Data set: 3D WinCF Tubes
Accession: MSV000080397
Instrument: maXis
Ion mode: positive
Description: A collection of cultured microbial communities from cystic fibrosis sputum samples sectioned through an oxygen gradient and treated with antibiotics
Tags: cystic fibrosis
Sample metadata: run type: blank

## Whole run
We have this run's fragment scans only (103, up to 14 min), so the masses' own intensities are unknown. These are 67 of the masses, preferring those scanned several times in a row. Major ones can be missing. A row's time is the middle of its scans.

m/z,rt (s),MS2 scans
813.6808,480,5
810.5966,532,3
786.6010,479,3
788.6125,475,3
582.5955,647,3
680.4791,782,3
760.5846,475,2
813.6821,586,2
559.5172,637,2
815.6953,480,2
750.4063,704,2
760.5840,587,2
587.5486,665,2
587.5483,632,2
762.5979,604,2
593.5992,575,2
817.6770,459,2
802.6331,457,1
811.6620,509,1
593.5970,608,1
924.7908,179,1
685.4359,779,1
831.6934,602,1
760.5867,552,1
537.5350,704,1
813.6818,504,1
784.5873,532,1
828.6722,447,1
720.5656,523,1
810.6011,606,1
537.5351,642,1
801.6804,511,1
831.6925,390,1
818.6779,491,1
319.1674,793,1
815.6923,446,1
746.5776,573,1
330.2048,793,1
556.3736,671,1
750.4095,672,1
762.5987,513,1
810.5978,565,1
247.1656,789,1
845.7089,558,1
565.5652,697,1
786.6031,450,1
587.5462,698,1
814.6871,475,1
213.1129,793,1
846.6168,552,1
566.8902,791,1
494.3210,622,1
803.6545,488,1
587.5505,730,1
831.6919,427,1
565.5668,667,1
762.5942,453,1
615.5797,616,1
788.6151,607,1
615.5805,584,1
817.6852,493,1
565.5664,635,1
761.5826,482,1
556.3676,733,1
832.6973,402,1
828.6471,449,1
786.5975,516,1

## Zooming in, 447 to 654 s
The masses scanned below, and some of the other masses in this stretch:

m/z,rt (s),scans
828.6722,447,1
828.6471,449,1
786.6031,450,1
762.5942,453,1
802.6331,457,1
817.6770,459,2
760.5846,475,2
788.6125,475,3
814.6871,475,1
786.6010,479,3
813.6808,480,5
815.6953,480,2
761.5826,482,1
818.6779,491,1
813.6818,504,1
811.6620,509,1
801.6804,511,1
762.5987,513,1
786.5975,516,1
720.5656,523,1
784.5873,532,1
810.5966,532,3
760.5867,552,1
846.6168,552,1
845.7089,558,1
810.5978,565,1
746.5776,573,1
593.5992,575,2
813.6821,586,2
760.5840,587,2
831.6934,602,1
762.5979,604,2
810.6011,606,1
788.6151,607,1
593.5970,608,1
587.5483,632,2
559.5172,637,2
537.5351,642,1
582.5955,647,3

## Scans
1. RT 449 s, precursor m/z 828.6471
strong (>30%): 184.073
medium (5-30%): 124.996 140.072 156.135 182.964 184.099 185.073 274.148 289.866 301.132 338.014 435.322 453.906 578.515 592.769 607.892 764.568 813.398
Tentative composition C47H91NO8P+. Likely class: Glycerophospholipids.
Peak formulas, by exact mass: 578.515 = C36H68NO4+

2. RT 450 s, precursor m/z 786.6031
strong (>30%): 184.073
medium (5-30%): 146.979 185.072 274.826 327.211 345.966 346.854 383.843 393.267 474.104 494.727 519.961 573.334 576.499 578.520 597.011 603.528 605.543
Tentative composition C44H85NO8P+. Likely class: Glycerophospholipids.
Peak formulas, by exact mass: 327.211 = C25H27+ | 576.499 = C36H66NO4+

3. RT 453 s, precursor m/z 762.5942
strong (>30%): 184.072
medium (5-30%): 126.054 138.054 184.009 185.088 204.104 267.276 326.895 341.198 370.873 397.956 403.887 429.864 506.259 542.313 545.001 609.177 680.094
Tentatively the lipid PC 34:0 (C42H84NO8P, [M+H]+). A better scan would help confirm this.
Peak formulas, by exact mass: 126.054 = C6H8NO2+ | 138.054 = C7H8NO2+

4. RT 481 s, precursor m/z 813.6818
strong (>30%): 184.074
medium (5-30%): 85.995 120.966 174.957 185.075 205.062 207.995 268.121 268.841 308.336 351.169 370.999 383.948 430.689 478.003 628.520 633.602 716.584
Level 3: SM 42:2;O2 | C47H93N2O6P | [M+H]+. Only the total of carbons and double bonds is known.

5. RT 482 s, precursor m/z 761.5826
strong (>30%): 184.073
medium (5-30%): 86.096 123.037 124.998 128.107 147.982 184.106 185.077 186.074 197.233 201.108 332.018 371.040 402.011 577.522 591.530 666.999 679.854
Ion C41H82N2O8P+, likely [M+NH4]+ of C41H78NO8P; structure open. Likely class: Glycerophospholipids.
Peak formulas, by exact mass: 86.096 = C5H12N+ | 128.107 = C7H14NO+ | 186.074 = C8H12NO4+

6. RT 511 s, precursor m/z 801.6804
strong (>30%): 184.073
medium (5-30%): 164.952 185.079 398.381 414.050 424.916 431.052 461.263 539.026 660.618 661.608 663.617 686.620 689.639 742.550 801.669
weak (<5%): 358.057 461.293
[M+H]+ of SM 41:1;O2, C46H93N2O6P (rule-based lipid annotation).
Peak formulas, by exact mass: 686.620 = C41H85NO4P+

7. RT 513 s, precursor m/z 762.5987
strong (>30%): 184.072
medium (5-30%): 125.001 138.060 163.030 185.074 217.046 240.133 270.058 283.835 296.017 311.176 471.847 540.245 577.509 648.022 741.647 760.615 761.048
[M+H]+ of PC 34:0, C42H84NO8P (rule-based lipid annotation).
Peak formulas, by exact mass: 125.001 = C2H6O4P+ | 217.046 = C5H14O7P+ | 240.133 = C9H23NO4P+

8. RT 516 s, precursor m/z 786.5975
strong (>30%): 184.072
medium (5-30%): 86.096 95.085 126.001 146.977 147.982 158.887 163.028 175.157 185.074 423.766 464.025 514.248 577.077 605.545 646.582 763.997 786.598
The ion is C44H85NO8P+. Likely class: Glycerophospholipids.
Peak formulas, by exact mass: 86.096 = C5H12N+ | 95.085 = C7H11+ | 646.582 = C38H81NO4P+ | 786.598 = C44H85NO8P+ (precursor)

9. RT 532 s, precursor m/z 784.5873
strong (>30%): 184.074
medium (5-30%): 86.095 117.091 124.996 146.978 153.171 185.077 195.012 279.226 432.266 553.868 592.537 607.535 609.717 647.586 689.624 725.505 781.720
Likely the lipid PC 36:3 (C44H82NO8P, [M+H]+).
Peak formulas, by exact mass: 117.091 = C6H13O2+ | 592.537 = C34H75NO4P+ | 725.505 = C41H74O8P+

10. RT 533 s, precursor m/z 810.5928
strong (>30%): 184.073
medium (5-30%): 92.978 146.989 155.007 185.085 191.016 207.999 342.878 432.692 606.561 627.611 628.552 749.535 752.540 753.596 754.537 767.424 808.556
Tentatively the lipid PC 38:4 (C46H84NO8P, [M+H]+). A better scan would help confirm this.
Peak formulas, by exact mass: 207.999 = C5H7NO6P+ | 627.611 = C43H79O2+ | 754.537 = C42H77NO8P+

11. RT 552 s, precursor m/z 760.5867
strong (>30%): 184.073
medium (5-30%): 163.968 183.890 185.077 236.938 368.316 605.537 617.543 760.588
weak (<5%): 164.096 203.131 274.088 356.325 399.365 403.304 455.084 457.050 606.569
[M+H]+ of PC 34:1, C42H82NO8P (rule-based lipid annotation).
Peak formulas, by exact mass: 368.316 = C22H42NO3+ | 760.588 = C42H83NO8P+ (precursor)

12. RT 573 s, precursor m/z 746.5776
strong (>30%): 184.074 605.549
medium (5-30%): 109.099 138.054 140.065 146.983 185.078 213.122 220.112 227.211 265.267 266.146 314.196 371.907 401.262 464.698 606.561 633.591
Unknown.

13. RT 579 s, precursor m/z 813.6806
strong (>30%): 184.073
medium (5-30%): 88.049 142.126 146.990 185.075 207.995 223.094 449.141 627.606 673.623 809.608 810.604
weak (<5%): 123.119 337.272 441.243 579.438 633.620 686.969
Lipid: SM 42:2;O2 (C47H93N2O6P, [M+H]+).
Peak formulas, by exact mass: 337.272 = C21H37O3+

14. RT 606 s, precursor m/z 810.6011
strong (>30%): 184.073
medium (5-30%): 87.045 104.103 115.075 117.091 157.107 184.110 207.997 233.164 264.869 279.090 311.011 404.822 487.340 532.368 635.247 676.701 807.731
[M+H]+ of PC 38:4, C46H84NO8P (rule-based lipid annotation).
Peak formulas, by exact mass: 87.045 = C4H7O2+ | 115.075 = C6H11O2+ | 117.091 = C6H13O2+

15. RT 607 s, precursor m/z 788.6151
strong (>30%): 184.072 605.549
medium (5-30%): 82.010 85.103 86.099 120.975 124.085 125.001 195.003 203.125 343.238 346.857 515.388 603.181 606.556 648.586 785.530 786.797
Lipid: PC 36:1 (C44H86NO8P, [M+H]+).
Peak formulas, by exact mass: 125.001 = C2H6O4P+ | 203.125 = C10H19O4+ | 605.549 = C39H73O4+

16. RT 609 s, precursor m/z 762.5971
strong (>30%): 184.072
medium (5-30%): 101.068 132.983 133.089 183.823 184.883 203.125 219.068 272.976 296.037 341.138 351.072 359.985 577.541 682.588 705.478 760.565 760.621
Level 3: PC 34:0 | C42H84NO8P | [M+H]+.
Peak formulas, by exact mass: 682.588 = C41H81NO4P+

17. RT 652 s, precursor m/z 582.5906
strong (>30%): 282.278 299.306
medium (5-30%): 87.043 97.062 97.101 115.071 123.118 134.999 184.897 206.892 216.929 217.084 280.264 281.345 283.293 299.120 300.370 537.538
The ion is C36H76N3O2+. Another ion of the same compound would help confirm this.
Peak formulas, by exact mass: 87.043 = C4H7O2+ | 97.101 = C7H13+ | 280.264 = C18H34NO+ | 282.278 = C18H36NO+ | 299.306 = C18H39N2O+ | 537.538 = C34H69N2O2+

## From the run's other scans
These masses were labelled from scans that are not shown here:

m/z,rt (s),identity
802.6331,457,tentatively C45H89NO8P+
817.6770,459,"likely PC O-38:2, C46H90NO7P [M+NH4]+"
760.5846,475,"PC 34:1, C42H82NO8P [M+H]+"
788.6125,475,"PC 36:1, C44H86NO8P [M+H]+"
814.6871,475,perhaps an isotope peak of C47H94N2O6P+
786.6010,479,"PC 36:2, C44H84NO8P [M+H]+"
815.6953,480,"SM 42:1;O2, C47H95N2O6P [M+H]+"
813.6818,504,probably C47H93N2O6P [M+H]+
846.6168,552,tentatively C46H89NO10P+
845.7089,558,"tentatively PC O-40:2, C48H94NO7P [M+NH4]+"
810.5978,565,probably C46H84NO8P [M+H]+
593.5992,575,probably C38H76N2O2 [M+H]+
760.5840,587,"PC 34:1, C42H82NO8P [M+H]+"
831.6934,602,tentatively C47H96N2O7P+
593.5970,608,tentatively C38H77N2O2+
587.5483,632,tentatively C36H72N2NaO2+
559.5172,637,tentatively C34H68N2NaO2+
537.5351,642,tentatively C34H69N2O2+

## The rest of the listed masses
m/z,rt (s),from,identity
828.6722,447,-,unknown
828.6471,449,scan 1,tentatively C47H91NO8P+
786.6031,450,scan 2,tentatively C44H85NO8P+
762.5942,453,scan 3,"tentatively PC 34:0, C42H84NO8P [M+H]+"
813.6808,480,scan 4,"SM 42:2;O2, C47H93N2O6P [M+H]+"
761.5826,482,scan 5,probably C41H78NO8P [M+NH4]+
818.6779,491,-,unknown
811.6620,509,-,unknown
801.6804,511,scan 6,"SM 41:1;O2, C46H93N2O6P [M+H]+"
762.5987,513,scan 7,"PC 34:0, C42H84NO8P [M+H]+"
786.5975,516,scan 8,C44H85NO8P+
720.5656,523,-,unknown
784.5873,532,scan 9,"likely PC 36:3, C44H82NO8P [M+H]+"
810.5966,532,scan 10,"tentatively PC 38:4, C46H84NO8P [M+H]+"
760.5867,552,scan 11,"PC 34:1, C42H82NO8P [M+H]+"
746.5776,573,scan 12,unknown
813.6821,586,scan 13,"SM 42:2;O2, C47H93N2O6P [M+H]+"
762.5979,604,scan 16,"PC 34:0, C42H84NO8P [M+H]+"
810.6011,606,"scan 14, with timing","PC 38:4, C46H84NO8P [M+H]+, though it may just be [M+Na]+ of the molecule that gives 788.6151 (PC 36:1)"
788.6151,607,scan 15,"PC 36:1, C44H86NO8P [M+H]+"
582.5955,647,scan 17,probably C36H76N3O2+